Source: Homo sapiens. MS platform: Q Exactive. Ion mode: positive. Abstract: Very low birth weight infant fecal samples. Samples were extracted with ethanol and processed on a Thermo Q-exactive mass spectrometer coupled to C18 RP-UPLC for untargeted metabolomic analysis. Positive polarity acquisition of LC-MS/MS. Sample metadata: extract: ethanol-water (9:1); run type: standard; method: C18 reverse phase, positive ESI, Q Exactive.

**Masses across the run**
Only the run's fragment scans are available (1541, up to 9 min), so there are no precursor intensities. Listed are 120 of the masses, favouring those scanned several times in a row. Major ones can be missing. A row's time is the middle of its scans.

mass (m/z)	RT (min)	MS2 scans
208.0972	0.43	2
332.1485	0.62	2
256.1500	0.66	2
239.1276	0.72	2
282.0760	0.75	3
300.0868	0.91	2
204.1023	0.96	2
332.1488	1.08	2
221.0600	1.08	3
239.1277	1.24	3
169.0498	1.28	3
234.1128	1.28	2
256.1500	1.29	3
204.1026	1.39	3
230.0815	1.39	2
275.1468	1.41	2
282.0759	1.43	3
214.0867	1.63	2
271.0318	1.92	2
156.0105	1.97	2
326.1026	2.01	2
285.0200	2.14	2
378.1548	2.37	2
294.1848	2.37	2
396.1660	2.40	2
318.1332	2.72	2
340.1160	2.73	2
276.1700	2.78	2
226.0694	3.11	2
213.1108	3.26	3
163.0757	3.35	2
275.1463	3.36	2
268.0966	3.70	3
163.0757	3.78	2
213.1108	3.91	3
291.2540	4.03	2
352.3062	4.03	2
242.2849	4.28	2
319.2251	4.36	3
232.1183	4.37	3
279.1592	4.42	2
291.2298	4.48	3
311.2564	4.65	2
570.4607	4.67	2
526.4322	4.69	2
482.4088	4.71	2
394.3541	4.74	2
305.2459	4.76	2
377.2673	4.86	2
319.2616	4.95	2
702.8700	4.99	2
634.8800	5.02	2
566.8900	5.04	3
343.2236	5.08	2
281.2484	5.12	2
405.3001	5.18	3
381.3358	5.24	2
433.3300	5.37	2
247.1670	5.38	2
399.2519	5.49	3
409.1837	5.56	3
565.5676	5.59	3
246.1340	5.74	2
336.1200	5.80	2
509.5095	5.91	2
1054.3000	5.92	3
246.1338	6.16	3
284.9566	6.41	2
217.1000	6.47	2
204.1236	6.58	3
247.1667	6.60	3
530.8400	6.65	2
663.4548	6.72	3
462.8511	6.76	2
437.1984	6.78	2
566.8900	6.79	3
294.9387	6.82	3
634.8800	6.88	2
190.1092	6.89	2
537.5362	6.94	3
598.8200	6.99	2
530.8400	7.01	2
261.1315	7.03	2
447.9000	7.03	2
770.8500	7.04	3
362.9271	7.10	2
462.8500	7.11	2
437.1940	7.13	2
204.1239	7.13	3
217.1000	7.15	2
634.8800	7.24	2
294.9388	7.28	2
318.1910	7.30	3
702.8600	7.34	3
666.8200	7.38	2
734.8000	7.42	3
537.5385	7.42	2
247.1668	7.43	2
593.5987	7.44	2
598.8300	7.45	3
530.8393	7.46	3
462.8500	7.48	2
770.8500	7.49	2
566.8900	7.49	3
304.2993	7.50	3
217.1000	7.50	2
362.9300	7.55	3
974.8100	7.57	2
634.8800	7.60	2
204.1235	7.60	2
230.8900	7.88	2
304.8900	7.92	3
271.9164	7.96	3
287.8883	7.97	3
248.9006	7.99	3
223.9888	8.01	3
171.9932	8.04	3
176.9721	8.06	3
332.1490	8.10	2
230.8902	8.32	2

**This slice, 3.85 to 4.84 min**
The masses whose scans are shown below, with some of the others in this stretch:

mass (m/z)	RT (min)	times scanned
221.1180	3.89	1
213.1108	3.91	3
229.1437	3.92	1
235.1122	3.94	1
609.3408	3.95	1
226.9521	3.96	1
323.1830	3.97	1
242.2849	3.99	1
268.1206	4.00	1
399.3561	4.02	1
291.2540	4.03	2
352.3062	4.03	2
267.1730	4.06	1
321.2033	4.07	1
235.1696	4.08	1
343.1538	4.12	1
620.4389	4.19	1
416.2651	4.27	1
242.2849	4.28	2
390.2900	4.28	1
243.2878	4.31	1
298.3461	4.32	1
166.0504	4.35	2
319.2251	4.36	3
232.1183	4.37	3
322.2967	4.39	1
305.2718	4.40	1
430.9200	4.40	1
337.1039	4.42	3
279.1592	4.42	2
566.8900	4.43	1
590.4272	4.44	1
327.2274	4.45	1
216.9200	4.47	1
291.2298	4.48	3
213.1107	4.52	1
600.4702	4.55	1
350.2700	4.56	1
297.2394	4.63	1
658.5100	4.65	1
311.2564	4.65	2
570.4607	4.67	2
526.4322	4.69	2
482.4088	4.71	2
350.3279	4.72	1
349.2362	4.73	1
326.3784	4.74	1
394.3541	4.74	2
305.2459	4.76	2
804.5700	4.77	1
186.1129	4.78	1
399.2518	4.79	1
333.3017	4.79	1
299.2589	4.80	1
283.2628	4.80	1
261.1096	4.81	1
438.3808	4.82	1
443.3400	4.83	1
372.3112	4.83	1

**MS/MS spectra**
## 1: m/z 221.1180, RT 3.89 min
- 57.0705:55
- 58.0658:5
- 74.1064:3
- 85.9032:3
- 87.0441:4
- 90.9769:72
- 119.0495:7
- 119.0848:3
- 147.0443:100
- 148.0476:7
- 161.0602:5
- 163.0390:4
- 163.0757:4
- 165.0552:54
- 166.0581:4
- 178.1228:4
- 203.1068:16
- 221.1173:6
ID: Likely formula C13H16O3 ([M+H]+, ion C13H17O3+). This scan alone may not settle the call.
Peaks: 57.0705 C4H9+; 119.0495 C8H7O+; 147.0443 C9H7O2+; 161.0602 C10H9O2+; 163.0390 C9H7O3+; 163.0757 C10H11O2+; 165.0552 C9H9O3+; 203.1068 C13H15O2+; 221.1173 C13H17O3+ (precursor)
Chance of each structure for C13H16O3 [M+H]+: 3-(3-tert-butyl-4-hydroxyphenyl)prop-2-enoic acid, CC(C)(C)c1cc(C=CC(=O)O)ccc1O (0.37); 3-(5-tert-butyl-2-hydroxyphenyl)prop-2-enoic acid, CC(C)(C)c1ccc(O)c(C=CC(=O)O)c1 (0.06); something else (0.57)

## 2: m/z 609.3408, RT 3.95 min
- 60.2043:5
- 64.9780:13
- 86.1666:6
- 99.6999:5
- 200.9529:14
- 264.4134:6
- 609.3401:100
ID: Ion formula C34H50NaO8+; adduct and structure open. This ion alone may not settle the call.

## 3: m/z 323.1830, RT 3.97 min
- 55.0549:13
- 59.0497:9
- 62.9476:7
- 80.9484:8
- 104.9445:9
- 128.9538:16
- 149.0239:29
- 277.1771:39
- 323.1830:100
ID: Losses from the precursor: CH2O2 to 277.1771. Fragments with one fitting formula: 59.0497 C3H7O+, 55.0549 C4H7+.

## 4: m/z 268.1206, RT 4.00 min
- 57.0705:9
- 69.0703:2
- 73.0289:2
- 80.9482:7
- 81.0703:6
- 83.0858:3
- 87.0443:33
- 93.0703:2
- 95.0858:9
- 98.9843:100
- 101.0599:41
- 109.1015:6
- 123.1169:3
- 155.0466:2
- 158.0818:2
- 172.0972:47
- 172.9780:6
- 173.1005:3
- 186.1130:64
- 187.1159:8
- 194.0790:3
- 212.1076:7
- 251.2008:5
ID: Fragments with one fitting formula: 87.0443 C4H7O2+, 57.0705 C4H9+.

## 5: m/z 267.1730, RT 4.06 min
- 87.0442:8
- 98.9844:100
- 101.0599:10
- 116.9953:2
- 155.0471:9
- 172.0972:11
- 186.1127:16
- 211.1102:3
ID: Tentatively Tributyl phosphate, CCCCOP(=O)(OCCCC)OCCCC (C12H27O4P, [M+H]+).
Peaks: 98.9844 H4O4P+; 155.0471 C4H12O4P+
Chance of each structure for C12H27O4P [M+H]+: Tributyl phosphate, CCCCOP(=O)(OCCCC)OCCCC (0.65); Triisobutyl phosphate, CC(C)COP(=O)(OCC(C)C)OCC(C)C (0.04); something else (0.31)

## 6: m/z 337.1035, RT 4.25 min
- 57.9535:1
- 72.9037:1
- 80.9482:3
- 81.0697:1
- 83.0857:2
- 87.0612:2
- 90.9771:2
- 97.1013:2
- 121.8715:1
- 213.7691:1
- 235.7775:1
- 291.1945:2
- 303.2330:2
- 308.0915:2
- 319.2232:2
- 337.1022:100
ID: Tentative composition C18H18NaO5+. This scan alone may not settle the call.

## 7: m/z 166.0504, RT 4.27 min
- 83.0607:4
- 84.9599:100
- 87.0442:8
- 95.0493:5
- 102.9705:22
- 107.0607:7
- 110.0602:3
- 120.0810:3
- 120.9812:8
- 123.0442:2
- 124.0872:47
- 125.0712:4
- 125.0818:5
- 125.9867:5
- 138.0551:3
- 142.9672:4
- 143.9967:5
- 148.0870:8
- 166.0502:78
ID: Tentative composition C8H8NO3+. The call may need more than this one scan. Much of the strong signal is not assigned to this ion.

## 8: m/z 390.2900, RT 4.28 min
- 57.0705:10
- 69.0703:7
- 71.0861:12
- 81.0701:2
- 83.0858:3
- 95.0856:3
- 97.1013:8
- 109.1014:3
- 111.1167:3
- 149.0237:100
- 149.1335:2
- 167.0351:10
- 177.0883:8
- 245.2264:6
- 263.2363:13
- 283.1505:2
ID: Fragments with one fitting formula: 97.1013 C7H13+, 71.0861 C5H11+, 69.0703 C5H9+, 57.0705 C4H9+.

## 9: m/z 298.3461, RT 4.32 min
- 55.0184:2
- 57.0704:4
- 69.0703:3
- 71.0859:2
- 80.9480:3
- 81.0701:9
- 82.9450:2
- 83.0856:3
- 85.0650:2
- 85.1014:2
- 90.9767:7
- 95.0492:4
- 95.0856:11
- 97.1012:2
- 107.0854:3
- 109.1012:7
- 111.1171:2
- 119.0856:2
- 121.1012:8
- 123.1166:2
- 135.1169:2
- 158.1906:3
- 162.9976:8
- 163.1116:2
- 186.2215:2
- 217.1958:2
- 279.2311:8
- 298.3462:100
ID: Fragments with one fitting formula: 158.1906 C10H24N+, 97.1012 C7H13+, 85.1014 C6H13+, 83.0856 C6H11+, 71.0859 C5H11+, 69.0703 C5H9+, 57.0704 C4H9+, 55.0184 C3H3O+.

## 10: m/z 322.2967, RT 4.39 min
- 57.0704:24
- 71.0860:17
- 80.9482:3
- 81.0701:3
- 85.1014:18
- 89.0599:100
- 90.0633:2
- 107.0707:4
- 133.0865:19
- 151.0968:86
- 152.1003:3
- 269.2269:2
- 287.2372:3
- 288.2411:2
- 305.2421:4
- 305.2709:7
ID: Likely 2-[2-(2-undecoxyethoxy)ethoxy]ethanol, CCCCCCCCCCCOCCOCCOCCO or a close isomer (C17H36O4, [M+NH4]+). Likely class: Organooxygen compounds.
Peaks: 57.0704 C4H9+; 71.0860 C5H11+; 85.1014 C6H13+; 151.0968 C6H15O4+; 305.2709 C17H37O4+

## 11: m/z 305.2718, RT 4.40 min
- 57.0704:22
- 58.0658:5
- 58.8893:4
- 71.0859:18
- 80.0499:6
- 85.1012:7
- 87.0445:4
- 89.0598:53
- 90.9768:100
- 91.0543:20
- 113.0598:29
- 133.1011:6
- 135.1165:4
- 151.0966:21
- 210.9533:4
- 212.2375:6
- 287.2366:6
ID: Elutes with scan 10, and together they fit one molecule, C17H36O4, as [M+NH4]+ there and [M+H]+ here. That would make the ion C17H37O4+.
Peaks: 57.0704 C4H9+; 71.0859 C5H11+; 85.1012 C6H13+; 91.0543 C7H7+; 113.0598 C6H9O2+; 133.1011 C10H13+; 135.1165 C10H15+; 151.0966 C6H15O4+

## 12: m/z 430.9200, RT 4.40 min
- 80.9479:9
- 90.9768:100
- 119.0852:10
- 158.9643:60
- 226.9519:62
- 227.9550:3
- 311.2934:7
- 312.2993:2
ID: Likely inorganic or metal-containing ion.

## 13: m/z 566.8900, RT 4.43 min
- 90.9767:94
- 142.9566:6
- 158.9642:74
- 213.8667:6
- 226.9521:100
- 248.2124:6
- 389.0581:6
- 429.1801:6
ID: Likely salt cluster ion.

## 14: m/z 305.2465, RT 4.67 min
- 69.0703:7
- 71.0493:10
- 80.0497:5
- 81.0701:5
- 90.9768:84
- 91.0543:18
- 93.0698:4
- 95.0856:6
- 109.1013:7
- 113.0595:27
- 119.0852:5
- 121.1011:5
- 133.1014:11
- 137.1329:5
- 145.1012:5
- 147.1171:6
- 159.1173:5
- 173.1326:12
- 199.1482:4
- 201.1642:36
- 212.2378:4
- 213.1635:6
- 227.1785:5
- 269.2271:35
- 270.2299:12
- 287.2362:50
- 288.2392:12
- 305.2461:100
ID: Tentative composition C18H34NaO2+. This ion alone may not settle the call.

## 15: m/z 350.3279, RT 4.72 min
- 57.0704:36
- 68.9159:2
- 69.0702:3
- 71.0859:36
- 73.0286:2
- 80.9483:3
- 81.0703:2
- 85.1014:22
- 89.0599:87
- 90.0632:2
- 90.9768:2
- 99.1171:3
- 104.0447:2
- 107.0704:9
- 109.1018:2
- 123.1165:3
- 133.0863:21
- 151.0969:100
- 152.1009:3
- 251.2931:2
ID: Tentatively 2-[2-(2-tridecoxyethoxy)ethoxy]ethanol, CCCCCCCCCCCCCOCCOCCOCCO or a related isomer (C19H40O4, [M+NH4]+).
Peaks: 57.0704 C4H9+; 71.0859 C5H11+; 85.1014 C6H13+; 107.0704 C4H11O3+; 151.0969 C6H15O4+

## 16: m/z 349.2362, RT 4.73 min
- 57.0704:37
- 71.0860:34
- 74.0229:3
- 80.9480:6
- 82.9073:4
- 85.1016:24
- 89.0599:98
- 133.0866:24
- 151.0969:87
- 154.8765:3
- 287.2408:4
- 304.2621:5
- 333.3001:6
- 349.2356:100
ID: Tentative composition C19H34NaO4+. This ion alone may not settle the call.
Peaks: 57.0704 C4H9+; 71.0860 C5H11+; 85.1016 C6H13+; 151.0969 C6H15O4+; 349.2356 C19H34NaO4+ (precursor)

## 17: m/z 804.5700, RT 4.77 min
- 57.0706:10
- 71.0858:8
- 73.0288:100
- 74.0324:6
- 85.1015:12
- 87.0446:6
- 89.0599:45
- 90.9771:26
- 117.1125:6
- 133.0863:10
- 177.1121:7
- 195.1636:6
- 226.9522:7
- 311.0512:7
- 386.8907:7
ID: Likely formula C39H78O15 ([M+NH4]+, ion C39H82NO15+). This scan alone may not settle the call.
Peaks: 57.0706 C4H9+; 71.0858 C5H11+; 73.0288 C3H5O2+; 85.1015 C6H13+; 87.0446 C4H7O2+; 89.0599 C4H9O2+; 133.0863 C6H13O3+; 177.1121 C8H17O4+
Chance of each structure for C39H78O15 [M+NH4]+: CCCCCCCCCCCCCOCCOCCOCCOCCOCCOCCOCCOCCOCCOCCOCCOCCOCC(=O)O (0.32); something else (0.68)

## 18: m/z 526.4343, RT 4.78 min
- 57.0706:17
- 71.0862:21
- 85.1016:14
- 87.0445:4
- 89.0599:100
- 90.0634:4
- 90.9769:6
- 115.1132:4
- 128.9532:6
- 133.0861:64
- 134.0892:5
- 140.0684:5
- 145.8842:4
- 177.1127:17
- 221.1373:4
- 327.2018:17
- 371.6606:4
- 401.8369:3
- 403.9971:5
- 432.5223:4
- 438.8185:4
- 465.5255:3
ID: Tentatively CCCCCCCCCCCCCOCCOCCOCCOCCOCCOCCOCCO or a related isomer (C27H56O8, [M+NH4]+).
Peaks: 57.0706 C4H9+; 71.0862 C5H11+; 85.1016 C6H13+; 327.2018 C14H31O8+

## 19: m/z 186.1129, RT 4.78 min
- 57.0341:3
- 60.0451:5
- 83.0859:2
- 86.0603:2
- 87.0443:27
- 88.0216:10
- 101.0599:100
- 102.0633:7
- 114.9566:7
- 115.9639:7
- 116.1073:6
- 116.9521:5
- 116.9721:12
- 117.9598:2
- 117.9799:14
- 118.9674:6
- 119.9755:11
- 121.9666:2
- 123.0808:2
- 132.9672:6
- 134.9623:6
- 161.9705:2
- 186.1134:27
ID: Tentative composition C9H16NO3+.
Peaks: 60.0451 C2H6NO+; 87.0443 C4H7O2+; 101.0599 C5H9O2+; 116.1073 C6H14NO+; 186.1134 C9H16NO3+ (precursor)

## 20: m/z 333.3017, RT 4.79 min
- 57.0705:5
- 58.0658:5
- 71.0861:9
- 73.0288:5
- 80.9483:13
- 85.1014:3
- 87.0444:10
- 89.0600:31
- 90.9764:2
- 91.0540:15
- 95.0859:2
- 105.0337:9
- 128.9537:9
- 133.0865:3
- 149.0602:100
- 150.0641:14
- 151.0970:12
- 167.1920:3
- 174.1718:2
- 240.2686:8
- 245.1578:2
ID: Comes out with scan 15, and the two masses fit one molecule, C19H40O4, as [M+NH4]+ there and [M+H]+ here. The ion is then C19H41O4+.

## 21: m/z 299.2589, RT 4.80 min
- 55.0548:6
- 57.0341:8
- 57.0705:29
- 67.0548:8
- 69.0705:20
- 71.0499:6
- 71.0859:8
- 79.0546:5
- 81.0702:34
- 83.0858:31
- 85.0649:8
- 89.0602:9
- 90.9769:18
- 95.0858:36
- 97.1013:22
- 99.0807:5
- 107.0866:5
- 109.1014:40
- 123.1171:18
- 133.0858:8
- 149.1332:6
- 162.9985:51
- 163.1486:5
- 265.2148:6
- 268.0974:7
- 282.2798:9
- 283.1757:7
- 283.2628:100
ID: Ion formula C18H35O3+; adduct and structure open.
Peaks: 55.0548 C4H7+; 57.0341 C3H5O+; 57.0705 C4H9+; 67.0548 C5H7+; 69.0705 C5H9+; 71.0499 C4H7O+; 71.0859 C5H11+; 79.0546 C6H7+; 81.0702 C6H9+; 83.0858 C6H11+; 85.0649 C5H9O+; 95.0858 C7H11+; 97.1013 C7H13+; 99.0807 C6H11O+; 107.0866 C8H11+; 109.1014 C8H13+; 123.1171 C9H15+; 149.1332 C11H17+; 163.1486 C12H19+; 265.2148 C17H29O2+

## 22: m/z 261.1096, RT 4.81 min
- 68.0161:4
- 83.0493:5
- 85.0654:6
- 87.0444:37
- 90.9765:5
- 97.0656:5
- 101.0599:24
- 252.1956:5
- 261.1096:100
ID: Likely formula C13H18O4 ([M+Na]+, ion C13H18NaO4+). This ion alone may not settle the call.
Peaks: 83.0493 C5H7O+; 85.0654 C5H9O+; 87.0444 C4H7O2+; 97.0656 C6H9O+; 101.0599 C5H9O2+; 261.1096 C13H18NaO4+ (precursor)

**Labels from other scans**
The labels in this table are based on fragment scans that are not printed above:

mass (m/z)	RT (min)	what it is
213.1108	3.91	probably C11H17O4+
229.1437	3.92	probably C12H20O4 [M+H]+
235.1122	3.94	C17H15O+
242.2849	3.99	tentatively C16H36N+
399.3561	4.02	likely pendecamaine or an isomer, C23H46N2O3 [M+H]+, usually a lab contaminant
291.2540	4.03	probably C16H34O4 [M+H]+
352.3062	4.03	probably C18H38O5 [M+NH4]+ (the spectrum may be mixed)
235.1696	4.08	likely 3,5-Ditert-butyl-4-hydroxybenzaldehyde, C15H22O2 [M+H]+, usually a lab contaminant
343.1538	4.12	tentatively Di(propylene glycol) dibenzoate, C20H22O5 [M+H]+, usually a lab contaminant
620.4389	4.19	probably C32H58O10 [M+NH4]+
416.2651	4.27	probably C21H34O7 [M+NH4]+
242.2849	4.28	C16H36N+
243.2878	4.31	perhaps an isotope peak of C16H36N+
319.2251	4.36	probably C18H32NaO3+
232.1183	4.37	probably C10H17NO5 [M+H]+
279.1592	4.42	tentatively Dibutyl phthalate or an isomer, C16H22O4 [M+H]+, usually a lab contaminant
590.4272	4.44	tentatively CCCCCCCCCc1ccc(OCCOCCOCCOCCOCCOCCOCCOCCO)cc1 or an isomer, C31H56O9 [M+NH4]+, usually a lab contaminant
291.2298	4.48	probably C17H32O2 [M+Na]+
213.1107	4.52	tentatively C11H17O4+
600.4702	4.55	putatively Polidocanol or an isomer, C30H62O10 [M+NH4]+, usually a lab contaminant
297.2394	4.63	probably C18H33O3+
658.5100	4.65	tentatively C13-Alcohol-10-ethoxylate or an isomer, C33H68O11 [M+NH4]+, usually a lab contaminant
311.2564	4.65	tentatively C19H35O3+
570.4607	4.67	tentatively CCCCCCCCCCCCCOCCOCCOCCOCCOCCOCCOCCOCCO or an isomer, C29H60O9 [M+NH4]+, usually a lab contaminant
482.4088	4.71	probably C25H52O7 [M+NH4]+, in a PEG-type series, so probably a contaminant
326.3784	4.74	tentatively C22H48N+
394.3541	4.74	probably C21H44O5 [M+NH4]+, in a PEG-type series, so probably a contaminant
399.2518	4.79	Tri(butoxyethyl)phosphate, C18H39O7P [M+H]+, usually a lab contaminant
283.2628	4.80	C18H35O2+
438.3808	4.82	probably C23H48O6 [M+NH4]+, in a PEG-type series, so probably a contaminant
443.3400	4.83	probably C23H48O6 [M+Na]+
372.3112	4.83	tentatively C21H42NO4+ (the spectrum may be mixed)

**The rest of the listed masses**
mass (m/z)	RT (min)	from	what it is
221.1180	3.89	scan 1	probably C13H16O3 [M+H]+
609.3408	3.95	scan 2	probably C34H50NaO8+
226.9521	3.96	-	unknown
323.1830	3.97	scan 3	unknown
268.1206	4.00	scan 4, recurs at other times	unknown (perhaps background, or a peak's tail)
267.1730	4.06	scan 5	tentatively Tributyl phosphate, C12H27O4P [M+H]+, usually a lab contaminant
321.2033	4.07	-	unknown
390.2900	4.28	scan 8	unknown
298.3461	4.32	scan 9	unknown
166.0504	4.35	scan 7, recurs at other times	tentatively C8H8NO3+ (the spectrum may be mixed) (perhaps background, or a peak's tail)
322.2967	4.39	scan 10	likely 2-[2-(2-undecoxyethoxy)ethoxy]ethanol or an isomer, C17H36O4 [M+NH4]+, usually a lab contaminant
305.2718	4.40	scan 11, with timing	probably [M+H]+ of the molecule that gives 322.2967 (likely 2-[2-(2-undecoxyethoxy)ethoxy]ethanol or an isomer), usually a lab contaminant
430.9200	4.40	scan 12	probably an inorganic or metal-containing ion
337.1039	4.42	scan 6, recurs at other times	tentatively C18H18NaO5+ (perhaps background, or a peak's tail)
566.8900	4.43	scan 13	probably a salt cluster ion
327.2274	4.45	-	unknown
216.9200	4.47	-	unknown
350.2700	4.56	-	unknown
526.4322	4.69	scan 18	tentatively CCCCCCCCCCCCCOCCOCCOCCOCCOCCOCCOCCO or an isomer, C27H56O8 [M+NH4]+, usually a lab contaminant
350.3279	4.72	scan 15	tentatively 2-[2-(2-tridecoxyethoxy)ethoxy]ethanol or an isomer, C19H40O4 [M+NH4]+, usually a lab contaminant
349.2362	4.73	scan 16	tentatively C19H34NaO4+
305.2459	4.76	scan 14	tentatively C18H34NaO2+
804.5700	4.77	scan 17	probably C39H78O15 [M+NH4]+
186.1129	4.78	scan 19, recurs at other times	tentatively C9H16NO3+ (perhaps background, or a peak's tail)
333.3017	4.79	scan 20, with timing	probably [M+H]+ of the molecule that gives 350.3279 (tentatively 2-[2-(2-tridecoxyethoxy)ethoxy]ethanol or an isomer), usually a lab contaminant
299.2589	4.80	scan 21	C18H35O3+
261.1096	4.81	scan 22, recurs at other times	probably C13H18O4 [M+Na]+ (perhaps background, or a peak's tail)

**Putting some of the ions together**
- At 4.39 min, 2 masses probably come from one molecule, likely 2-[2-(2-undecoxyethoxy)ethoxy]ethanol or an isomer (C17H36O4), usually a lab contaminant: 322.2967 [M+NH4]+ and 305.2718 [M+H]+.
- At 4.72 min, 2 masses probably come from one molecule, tentatively 2-[2-(2-tridecoxyethoxy)ethoxy]ethanol or an isomer (C19H40O4), usually a lab contaminant: 350.3279 [M+NH4]+ and 333.3017 [M+H]+.